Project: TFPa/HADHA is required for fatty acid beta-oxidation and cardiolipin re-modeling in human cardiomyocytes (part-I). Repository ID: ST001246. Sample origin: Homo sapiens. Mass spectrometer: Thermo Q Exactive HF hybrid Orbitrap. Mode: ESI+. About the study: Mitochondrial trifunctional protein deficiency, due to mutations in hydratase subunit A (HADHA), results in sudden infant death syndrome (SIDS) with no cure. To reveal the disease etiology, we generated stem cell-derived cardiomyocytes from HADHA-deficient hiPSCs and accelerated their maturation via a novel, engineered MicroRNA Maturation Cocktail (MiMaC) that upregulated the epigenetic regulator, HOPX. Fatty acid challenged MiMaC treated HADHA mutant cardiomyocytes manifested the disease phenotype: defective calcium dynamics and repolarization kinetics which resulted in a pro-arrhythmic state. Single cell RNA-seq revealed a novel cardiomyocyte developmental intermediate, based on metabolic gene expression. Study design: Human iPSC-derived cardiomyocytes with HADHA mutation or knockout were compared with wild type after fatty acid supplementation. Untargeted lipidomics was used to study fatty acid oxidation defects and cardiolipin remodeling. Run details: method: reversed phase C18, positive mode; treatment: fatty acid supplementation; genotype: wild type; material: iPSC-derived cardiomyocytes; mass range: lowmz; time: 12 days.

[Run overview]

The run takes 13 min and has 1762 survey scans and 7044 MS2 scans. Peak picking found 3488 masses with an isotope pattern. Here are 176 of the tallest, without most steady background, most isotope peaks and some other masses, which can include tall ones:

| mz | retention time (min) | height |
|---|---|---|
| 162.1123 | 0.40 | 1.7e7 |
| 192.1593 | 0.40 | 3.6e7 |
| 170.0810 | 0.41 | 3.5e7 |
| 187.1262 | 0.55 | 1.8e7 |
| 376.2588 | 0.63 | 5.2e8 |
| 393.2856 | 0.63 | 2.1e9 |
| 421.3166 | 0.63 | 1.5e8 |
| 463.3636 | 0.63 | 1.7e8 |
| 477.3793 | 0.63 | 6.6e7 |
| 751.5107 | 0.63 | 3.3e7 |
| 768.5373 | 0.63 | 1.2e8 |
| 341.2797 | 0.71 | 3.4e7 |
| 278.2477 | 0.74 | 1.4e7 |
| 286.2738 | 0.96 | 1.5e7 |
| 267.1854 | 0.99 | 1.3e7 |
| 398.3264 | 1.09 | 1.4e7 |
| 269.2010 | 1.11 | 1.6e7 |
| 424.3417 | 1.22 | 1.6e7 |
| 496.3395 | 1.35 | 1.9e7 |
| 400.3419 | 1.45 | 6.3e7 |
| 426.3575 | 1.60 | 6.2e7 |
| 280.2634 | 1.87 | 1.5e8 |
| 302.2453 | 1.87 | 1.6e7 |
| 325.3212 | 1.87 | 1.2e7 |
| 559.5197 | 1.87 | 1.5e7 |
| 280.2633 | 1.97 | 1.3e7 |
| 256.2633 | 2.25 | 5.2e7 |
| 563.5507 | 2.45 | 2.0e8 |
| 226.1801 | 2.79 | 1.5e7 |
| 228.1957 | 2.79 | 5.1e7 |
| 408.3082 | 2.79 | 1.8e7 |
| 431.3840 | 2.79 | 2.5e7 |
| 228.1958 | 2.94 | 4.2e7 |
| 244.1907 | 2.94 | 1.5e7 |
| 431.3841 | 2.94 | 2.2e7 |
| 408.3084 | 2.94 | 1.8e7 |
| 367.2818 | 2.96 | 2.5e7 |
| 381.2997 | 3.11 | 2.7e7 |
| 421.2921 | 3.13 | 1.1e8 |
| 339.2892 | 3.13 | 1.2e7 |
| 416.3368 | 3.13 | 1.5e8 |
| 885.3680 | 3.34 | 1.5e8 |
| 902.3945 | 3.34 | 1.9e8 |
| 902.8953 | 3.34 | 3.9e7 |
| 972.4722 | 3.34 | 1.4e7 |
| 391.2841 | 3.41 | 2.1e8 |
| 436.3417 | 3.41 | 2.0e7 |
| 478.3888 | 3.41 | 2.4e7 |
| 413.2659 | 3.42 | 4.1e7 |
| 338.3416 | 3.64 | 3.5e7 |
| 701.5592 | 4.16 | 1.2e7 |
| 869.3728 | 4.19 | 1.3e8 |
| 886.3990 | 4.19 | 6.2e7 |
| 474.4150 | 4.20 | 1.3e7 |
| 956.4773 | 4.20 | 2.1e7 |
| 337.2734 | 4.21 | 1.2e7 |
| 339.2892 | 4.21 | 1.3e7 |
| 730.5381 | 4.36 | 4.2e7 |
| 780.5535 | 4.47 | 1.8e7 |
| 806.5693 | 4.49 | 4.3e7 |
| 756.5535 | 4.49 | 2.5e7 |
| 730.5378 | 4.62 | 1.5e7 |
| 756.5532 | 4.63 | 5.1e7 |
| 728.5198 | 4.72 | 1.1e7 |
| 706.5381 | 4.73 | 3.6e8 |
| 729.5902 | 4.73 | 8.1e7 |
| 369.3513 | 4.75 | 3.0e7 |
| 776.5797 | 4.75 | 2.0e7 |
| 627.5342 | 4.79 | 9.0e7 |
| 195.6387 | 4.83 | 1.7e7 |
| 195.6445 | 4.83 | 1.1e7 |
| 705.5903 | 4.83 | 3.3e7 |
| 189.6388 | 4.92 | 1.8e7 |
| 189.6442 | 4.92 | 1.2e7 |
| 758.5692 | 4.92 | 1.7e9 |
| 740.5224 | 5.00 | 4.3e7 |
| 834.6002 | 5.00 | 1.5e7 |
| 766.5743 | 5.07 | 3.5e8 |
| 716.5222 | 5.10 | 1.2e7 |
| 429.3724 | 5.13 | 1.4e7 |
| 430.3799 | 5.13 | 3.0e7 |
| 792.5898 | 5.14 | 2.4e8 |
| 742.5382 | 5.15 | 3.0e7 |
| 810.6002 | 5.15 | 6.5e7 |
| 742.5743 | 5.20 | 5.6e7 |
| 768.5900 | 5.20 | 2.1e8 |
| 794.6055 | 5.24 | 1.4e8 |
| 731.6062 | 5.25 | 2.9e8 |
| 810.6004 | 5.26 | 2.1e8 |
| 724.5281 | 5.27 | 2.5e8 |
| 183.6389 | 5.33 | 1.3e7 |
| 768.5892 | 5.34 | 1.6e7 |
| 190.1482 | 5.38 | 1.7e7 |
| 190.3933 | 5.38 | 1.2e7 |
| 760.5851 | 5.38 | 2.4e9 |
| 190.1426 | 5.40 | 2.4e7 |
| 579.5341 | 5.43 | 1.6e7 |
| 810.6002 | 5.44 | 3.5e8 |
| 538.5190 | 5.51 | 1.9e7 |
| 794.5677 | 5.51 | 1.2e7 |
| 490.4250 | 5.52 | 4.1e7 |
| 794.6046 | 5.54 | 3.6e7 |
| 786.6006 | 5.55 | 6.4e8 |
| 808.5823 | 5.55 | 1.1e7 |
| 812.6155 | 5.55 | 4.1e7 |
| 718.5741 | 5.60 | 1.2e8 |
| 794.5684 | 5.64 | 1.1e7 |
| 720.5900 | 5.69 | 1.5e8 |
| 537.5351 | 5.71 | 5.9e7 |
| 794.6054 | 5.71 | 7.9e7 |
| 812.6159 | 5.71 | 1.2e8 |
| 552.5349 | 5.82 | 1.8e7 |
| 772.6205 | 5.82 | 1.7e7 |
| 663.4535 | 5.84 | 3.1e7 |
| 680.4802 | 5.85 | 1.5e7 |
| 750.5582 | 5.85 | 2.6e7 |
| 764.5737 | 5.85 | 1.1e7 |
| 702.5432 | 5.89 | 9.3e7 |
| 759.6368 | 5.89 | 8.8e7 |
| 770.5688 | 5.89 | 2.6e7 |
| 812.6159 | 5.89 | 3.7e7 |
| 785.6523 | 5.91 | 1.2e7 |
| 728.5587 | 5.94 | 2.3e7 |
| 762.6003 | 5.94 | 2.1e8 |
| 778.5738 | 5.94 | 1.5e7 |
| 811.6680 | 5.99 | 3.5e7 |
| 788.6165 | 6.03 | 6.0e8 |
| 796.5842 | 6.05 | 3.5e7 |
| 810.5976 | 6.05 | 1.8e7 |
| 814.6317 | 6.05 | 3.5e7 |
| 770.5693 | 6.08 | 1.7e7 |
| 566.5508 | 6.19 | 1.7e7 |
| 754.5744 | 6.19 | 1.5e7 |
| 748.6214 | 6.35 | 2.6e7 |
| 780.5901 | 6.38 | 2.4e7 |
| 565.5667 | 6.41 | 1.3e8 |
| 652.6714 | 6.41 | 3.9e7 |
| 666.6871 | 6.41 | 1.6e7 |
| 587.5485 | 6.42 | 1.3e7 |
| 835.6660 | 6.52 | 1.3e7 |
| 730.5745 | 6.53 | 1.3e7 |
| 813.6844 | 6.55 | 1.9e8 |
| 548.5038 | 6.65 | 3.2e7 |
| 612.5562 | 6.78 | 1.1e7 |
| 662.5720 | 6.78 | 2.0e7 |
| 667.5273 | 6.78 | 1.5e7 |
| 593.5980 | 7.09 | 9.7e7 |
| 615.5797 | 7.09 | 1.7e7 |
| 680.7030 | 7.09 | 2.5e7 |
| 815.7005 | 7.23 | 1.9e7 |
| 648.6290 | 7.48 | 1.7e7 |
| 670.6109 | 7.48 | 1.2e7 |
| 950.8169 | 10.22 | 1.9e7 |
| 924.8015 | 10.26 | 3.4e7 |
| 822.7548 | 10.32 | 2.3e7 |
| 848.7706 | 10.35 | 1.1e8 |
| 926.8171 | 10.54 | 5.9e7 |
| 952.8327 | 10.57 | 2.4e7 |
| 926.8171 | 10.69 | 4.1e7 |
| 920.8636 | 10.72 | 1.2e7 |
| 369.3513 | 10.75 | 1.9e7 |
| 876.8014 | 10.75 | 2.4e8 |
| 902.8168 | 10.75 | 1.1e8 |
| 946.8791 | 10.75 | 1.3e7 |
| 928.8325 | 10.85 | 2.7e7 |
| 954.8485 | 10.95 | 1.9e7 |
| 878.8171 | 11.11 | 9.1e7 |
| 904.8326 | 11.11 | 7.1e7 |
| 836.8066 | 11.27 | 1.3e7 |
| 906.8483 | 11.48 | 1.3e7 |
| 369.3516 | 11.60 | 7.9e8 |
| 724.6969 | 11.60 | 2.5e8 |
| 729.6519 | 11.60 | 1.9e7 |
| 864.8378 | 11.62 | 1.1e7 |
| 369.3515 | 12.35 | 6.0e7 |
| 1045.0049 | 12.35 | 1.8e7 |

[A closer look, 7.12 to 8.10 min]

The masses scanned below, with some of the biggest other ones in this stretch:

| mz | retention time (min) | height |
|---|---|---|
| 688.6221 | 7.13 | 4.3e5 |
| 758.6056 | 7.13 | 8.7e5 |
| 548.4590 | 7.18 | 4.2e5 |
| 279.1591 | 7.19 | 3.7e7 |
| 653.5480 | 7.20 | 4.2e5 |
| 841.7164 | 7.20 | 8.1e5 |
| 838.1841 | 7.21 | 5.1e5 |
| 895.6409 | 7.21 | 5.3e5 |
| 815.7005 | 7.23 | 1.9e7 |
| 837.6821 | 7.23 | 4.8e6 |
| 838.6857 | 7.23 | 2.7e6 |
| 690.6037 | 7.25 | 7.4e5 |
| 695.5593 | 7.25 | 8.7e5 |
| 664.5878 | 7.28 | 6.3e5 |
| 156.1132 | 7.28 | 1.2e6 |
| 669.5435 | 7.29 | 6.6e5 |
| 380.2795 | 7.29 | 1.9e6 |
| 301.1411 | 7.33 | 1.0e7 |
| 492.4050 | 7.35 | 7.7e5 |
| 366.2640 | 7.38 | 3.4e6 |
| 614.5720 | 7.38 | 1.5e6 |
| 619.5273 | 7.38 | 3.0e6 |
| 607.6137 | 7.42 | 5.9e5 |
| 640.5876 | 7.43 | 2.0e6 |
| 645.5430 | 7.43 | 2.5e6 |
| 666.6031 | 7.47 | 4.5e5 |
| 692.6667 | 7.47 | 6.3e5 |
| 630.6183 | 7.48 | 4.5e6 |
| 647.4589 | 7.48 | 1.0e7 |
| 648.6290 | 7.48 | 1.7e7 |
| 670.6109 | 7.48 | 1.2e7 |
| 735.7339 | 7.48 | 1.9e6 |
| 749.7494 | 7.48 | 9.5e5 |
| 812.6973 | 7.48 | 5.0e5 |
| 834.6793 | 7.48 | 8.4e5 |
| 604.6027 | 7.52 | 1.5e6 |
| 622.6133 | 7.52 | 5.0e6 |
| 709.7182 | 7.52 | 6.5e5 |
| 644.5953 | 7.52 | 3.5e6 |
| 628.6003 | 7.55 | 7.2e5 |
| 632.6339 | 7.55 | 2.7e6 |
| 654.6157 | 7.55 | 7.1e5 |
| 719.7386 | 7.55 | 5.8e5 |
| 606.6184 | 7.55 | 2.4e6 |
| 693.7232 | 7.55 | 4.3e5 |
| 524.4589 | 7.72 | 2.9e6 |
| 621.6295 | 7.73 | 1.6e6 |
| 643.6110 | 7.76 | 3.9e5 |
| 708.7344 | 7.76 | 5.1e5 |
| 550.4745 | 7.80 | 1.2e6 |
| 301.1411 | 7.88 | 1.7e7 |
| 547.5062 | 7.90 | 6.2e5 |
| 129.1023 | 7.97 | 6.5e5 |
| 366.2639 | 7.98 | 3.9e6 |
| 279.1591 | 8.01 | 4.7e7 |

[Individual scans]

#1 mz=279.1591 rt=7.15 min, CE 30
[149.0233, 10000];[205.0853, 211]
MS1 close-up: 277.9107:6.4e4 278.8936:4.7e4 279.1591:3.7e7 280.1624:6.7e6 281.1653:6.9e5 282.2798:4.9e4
Tentatively Dibutyl phthalate, CCCCOC(=O)c1ccccc1C(=O)OCCCC or a related isomer (C16H22O4, [M+H]+). Likely class: Benzene and substituted derivatives.
Possible structures for C16H22O4 [M+H]+ (probability):
  0.44 Dibutyl phthalate, CCCCOC(=O)c1ccccc1C(=O)OCCCC
  0.05 Diisobutyl phthalate, CC(C)COC(=O)c1ccccc1C(=O)OCC(C)C
  0.04 Octyl hydrogen phthalate, CCCCCCCCOC(=O)c1ccccc1C(=O)O
  0.47 something else
Annotated peaks:
  149.0233 C8H5O3+

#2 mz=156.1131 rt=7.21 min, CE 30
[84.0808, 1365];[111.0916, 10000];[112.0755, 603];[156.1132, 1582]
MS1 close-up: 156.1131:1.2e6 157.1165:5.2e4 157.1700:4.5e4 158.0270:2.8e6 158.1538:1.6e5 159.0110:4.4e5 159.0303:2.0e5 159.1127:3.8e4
C7H14N3O+; most likely C7H13N3O as [M+H]+. No structure assigned. Likely class: Carboxylic acids and derivatives.
Annotated peaks:
  84.0808 C5H10N+
  111.0916 C6H11N2+
  112.0755 C6H10NO+
  156.1132 C7H14N3O+ precursor

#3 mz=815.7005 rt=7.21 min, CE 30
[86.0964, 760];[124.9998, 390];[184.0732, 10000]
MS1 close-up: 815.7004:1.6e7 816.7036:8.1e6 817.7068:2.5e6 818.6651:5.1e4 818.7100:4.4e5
[M+H]+ of SM 42:1;O2, C47H95N2O6P.
Annotated peaks:
  86.0964 C5H12N+
  184.0732 C5H15NO4P+

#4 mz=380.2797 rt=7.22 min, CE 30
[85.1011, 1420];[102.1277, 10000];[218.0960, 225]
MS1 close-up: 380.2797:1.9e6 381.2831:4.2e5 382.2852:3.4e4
The ion is C22H38NO4+.
Annotated peaks:
  85.1011 C6H13+
  102.1277 C6H16N+

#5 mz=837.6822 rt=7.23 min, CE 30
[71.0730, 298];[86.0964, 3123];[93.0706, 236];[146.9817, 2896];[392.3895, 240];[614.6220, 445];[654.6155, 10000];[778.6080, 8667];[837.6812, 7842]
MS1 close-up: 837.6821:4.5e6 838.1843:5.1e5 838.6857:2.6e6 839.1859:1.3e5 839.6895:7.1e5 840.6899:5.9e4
Elutes with scan 3, and together they fit one molecule, C47H95N2O6P, as [M+H]+ there and [M+Na]+ here. Likely the lipid SM 42:1;O2 (C47H95N2O6P, [M+Na]+).
Annotated peaks:
  86.0964 C5H12N+
  146.9817 C2H5NaO4P+
  654.6155 C42H81NNaO2+
  778.6080 C44H86NNaO6P+
  837.6812 C47H95N2NaO6P+ precursor

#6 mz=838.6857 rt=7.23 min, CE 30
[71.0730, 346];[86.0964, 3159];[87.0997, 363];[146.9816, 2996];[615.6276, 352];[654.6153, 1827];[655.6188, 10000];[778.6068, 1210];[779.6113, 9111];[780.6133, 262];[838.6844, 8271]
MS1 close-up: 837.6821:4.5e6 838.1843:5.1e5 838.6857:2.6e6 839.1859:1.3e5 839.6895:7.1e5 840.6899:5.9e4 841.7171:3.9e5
Likely the lipid SM 42:1;O2 (C47H95N2O6P, [M+Na]+). What was isolated is the M+1 isotope of that ion.

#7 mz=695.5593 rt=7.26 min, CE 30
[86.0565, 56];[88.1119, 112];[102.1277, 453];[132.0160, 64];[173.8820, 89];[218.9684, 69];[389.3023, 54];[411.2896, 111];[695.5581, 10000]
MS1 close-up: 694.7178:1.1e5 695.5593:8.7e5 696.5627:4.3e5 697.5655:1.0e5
Ion formula probably C43H76NaO5+. A better scan would help confirm this.

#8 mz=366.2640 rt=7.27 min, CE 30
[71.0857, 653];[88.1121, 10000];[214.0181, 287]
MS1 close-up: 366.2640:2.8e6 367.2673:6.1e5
Ion formula probably C21H36NO4+.
Annotated peaks:
  71.0857 C5H11+
  88.1121 C5H14N+

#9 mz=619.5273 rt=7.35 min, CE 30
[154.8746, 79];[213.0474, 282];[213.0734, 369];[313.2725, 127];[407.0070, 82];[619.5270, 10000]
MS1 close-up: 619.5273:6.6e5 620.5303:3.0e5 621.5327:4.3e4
The ion is C37H72NaO5+. A better scan would help confirm this.

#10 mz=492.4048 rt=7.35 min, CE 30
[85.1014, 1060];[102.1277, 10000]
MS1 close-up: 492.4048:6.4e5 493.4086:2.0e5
Ion formula probably C30H54NO4+.
Annotated peaks:
  85.1014 C6H13+
  102.1277 C6H16N+

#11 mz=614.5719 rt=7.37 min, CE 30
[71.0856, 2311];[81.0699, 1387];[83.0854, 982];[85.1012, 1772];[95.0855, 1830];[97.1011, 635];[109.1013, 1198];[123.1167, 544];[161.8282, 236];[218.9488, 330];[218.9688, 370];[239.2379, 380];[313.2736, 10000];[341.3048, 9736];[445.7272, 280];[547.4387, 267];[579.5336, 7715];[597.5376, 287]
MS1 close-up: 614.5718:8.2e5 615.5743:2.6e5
Fragments are those of a diacylglycerol. Mass fits DG 16:0_18:0, C37H72O5, as [M+NH4]+.
Annotated peaks:
  71.0856 C5H11+
  81.0699 C6H9+
  83.0854 C6H11+
  85.1012 C6H13+
  95.0855 C7H11+
  97.1011 C7H13+
  109.1013 C8H13+
  123.1167 C9H15+
  313.2736 C19H37O3+
  341.3048 C21H41O3+
  579.5336 C37H71O4+

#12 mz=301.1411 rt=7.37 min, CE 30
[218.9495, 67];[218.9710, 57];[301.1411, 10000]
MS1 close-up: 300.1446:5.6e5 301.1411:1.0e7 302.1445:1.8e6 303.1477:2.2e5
The ion is C16H22NaO4+. This ion alone may not settle the call.

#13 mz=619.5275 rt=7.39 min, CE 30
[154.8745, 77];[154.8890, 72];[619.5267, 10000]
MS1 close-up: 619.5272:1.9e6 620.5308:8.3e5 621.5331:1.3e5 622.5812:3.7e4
Appears at about the same time as scan 11, and together they fit one molecule, C37H72O5, as [M+NH4]+ there and [M+Na]+ here. That would make the ion C37H72NaO5+.

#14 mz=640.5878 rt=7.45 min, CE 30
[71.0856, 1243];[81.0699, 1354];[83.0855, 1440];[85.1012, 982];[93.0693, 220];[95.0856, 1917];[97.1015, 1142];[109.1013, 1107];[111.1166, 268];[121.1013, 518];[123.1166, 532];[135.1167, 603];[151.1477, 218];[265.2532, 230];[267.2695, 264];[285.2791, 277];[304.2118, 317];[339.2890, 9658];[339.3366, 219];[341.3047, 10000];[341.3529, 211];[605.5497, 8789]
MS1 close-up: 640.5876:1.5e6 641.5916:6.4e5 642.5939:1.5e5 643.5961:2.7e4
[M+NH4]+ of DG 18:0_18:1, C39H74O5 (rule-based lipid annotation).
Annotated peaks:
  71.0856 C5H11+
  81.0699 C6H9+
  83.0855 C6H11+
  85.1012 C6H13+
  95.0856 C7H11+
  97.1015 C7H13+
  109.1013 C8H13+
  121.1013 C9H13+
  123.1166 C9H15+
  135.1167 C10H15+
  339.2890 C21H39O3+
  341.3047 C21H41O3+
  605.5497 C39H73O4+

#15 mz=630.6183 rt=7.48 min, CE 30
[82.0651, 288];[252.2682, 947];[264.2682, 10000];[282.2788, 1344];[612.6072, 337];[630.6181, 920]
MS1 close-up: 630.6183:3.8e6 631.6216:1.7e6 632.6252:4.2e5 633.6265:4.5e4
The ion is C42H80NO2+.
Annotated peaks:
  252.2682 C17H34N+
  264.2682 C18H34N+
  282.2788 C18H36NO+
  630.6181 C42H80NO2+ precursor

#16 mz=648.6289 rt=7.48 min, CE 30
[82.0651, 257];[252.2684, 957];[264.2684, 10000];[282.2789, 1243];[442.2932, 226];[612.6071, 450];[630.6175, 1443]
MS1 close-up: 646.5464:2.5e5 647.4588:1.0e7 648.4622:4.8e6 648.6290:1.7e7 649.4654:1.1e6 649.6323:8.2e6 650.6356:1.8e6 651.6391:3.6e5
Fragments are those of a ceramide. Mass fits Cer 18:1;O2/24:1, C42H81NO3, as [M+H]+.
Annotated peaks:
  252.2684 C17H34N+
  264.2684 C18H34N+
  282.2789 C18H36NO+
  612.6071 C42H78NO+
  630.6175 C42H80NO2+

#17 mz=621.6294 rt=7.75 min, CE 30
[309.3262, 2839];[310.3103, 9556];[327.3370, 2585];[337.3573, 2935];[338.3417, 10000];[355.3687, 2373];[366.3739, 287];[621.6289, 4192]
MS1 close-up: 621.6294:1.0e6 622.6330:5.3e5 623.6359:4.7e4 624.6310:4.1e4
C40H81N2O2+; most likely C40H80N2O2 as [M+H]+. No structure assigned.
Possible structures for C40H80N2O2 [M+H]+ (probability):
  0.21 CCCCCCCCCCCCCCCCCCCC(=O)NCCNC(=O)CCCCCCCCCCCCCCCCC (in silico)
  0.79 something else
Annotated peaks:
  309.3262 C20H41N2+
  310.3103 C20H40NO+
  327.3370 C20H43N2O+
  337.3573 C22H45N2+
  338.3417 C22H44NO+
  355.3687 C22H47N2O+
  621.6289 C40H81N2O2+ precursor

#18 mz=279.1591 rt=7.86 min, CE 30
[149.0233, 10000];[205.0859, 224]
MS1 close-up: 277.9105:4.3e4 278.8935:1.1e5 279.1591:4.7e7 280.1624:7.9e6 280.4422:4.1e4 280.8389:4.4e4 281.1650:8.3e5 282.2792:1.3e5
Tentatively Dibutyl phthalate, CCCCOC(=O)c1ccccc1C(=O)OCCCC or a related isomer (C16H22O4, [M+H]+). Likely class: Benzene and substituted derivatives.
Possible structures for C16H22O4 [M+H]+ (probability):
  0.44 Dibutyl phthalate, CCCCOC(=O)c1ccccc1C(=O)OCCCC
  0.06 Diisobutyl phthalate, CC(C)COC(=O)c1ccccc1C(=O)OCC(C)C
  0.05 Octyl hydrogen phthalate, CCCCCCCCOC(=O)c1ccccc1C(=O)O
  0.45 something else
Annotated peaks:
  149.0233 C8H5O3+

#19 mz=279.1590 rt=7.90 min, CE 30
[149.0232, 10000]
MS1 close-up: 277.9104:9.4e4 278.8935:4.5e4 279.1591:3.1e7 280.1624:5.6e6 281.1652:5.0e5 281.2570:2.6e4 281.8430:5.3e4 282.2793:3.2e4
Tentatively Dibutyl phthalate, CCCCOC(=O)c1ccccc1C(=O)OCCCC or a related isomer (C16H22O4, [M+H]+).
Possible structures for C16H22O4 [M+H]+ (probability):
  0.44 Dibutyl phthalate, CCCCOC(=O)c1ccccc1C(=O)OCCCC
  0.06 Diisobutyl phthalate, CC(C)COC(=O)c1ccccc1C(=O)OCC(C)C
  0.05 Octyl hydrogen phthalate, CCCCCCCCOC(=O)c1ccccc1C(=O)O
  0.45 something else
Annotated peaks:
  149.0232 C8H5O3+

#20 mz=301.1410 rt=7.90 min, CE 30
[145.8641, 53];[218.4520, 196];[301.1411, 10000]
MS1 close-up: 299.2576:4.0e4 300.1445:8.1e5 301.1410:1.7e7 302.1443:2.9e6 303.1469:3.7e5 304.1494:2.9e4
Ion formula probably C16H22NaO4+. A better scan would help confirm this.

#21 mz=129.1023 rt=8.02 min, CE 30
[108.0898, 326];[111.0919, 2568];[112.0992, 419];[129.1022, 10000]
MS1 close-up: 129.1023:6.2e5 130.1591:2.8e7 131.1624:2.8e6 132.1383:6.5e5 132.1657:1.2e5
C6H13N2O+; most likely C6H12N2O as [M+H]+. No structure assigned.
Possible structures for C6H12N2O [M+H]+ (probability):
  0.12 N-(3,4,5,6-tetrahydro-2H-azepin-7-yl)hydroxylamine, ONC1=NCCCCC1
  0.88 something else
Annotated peaks:
  111.0919 C6H11N2+
  129.1022 C6H13N2O+ precursor

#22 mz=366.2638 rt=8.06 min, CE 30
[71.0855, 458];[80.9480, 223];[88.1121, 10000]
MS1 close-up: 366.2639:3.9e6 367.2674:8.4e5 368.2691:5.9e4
Ion formula probably C21H36NO4+.
Annotated peaks:
  71.0855 C5H11+
  88.1121 C5H14N+

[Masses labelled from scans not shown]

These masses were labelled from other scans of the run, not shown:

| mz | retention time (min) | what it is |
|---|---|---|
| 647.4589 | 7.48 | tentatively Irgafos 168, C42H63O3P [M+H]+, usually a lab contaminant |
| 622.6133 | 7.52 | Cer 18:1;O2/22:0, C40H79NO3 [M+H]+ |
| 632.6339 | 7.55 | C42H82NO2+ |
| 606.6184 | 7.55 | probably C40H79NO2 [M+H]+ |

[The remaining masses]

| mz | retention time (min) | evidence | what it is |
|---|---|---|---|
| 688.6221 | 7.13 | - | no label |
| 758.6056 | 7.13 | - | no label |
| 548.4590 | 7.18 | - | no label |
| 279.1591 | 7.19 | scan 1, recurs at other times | tentatively Dibutyl phthalate or an isomer, C16H22O4 [M+H]+, usually a lab contaminant (perhaps background, or a peak's tail) |
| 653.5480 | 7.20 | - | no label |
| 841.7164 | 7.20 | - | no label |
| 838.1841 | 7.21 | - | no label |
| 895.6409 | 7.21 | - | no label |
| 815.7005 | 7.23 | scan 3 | SM 42:1;O2, C47H95N2O6P [M+H]+ |
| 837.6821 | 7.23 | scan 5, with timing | probably [M+Na]+ of the molecule that gives 815.7005 (SM 42:1;O2) |
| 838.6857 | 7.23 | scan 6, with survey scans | probably an isotope peak of 837.6821 |
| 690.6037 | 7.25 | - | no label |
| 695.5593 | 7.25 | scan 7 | tentatively C43H76NaO5+ |
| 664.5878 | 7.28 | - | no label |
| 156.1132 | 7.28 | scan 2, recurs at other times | probably C7H13N3O [M+H]+ (perhaps background, or a peak's tail) |
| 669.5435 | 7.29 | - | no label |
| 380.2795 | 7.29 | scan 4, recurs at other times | C22H38NO4+ (perhaps background, or a peak's tail) |
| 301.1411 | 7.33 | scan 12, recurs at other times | probably C16H22NaO4+ (perhaps background, or a peak's tail) |
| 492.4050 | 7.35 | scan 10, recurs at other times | tentatively C30H54NO4+ (perhaps background, or a peak's tail) |
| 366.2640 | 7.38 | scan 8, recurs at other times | tentatively C21H36NO4+ (perhaps background, or a peak's tail) |
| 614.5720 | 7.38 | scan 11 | DG 16:0_18:0, C37H72O5 [M+NH4]+ |
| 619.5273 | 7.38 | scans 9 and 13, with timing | probably [M+Na]+ of the molecule that gives 614.5720 (DG 16:0_18:0) |
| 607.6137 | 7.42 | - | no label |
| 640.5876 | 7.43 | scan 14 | DG 18:0_18:1, C39H74O5 [M+NH4]+ |
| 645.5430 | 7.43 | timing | probably [M+Na]+ of the molecule that gives 640.5876 (DG 18:0_18:1) |
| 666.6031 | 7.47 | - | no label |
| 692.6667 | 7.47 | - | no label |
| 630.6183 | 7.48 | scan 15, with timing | probably [M+H-H2O]+ of the molecule that gives 648.6290 (Cer 18:1;O2/24:1) |
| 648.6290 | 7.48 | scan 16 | Cer 18:1;O2/24:1, C42H81NO3 [M+H]+ |
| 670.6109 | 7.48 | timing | probably [M+Na]+ of the molecule that gives 648.6290 (Cer 18:1;O2/24:1) |
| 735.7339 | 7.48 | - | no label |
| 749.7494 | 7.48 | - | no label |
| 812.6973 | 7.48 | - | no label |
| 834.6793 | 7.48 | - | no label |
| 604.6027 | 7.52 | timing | probably [M+H-H2O]+ of the molecule that gives 622.6133 (Cer 18:1;O2/22:0) |
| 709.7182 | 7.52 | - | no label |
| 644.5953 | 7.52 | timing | probably [M+Na]+ of the molecule that gives 622.6133 (Cer 18:1;O2/22:0) |
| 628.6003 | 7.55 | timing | probably [M+Na]+ of the molecule that gives 606.6184 (C40H79NO2) |
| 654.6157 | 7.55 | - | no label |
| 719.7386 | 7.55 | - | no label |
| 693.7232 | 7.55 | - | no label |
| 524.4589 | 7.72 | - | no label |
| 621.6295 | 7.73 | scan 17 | probably C40H80N2O2 [M+H]+ |
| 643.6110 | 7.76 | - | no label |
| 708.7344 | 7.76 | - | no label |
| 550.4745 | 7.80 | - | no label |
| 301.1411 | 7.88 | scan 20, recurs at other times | tentatively C16H22NaO4+ (perhaps background, or a peak's tail) |
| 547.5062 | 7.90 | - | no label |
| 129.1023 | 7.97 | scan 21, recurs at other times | probably C6H12N2O [M+H]+ (perhaps background, or a peak's tail) |
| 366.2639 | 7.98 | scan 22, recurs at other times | tentatively C21H36NO4+ (perhaps background, or a peak's tail) |
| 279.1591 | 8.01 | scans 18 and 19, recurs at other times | tentatively Dibutyl phthalate or an isomer, C16H22O4 [M+H]+, usually a lab contaminant (perhaps background, or a peak's tail) |

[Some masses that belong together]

- At 7.23 min, 2 masses probably come from one molecule, SM 42:1;O2 (C47H95N2O6P): 815.7005 [M+H]+ and 837.6821 [M+Na]+.
- At 7.38 min, 2 masses probably come from one molecule, DG 16:0_18:0 (C37H72O5): 614.5720 [M+NH4]+ and 619.5273 [M+Na]+.
- At 7.43 min, 2 masses probably come from one molecule, DG 18:0_18:1 (C39H74O5): 640.5876 [M+NH4]+ and 645.5430 [M+Na]+.
- At 7.48 min, 3 masses probably come from one molecule, Cer 18:1;O2/24:1 (C42H81NO3): 648.6290 [M+H]+, 670.6109 [M+Na]+ and 630.6183 [M+H-H2O]+.
- At 7.52 min, 3 masses probably come from one molecule, Cer 18:1;O2/22:0 (C40H79NO3): 622.6133 [M+H]+, 644.5953 [M+Na]+ and 604.6027 [M+H-H2O]+.
- At 7.55 min, 2 masses probably come from one molecule, C40H79NO2: 606.6184 [M+H]+ and 628.6003 [M+Na]+.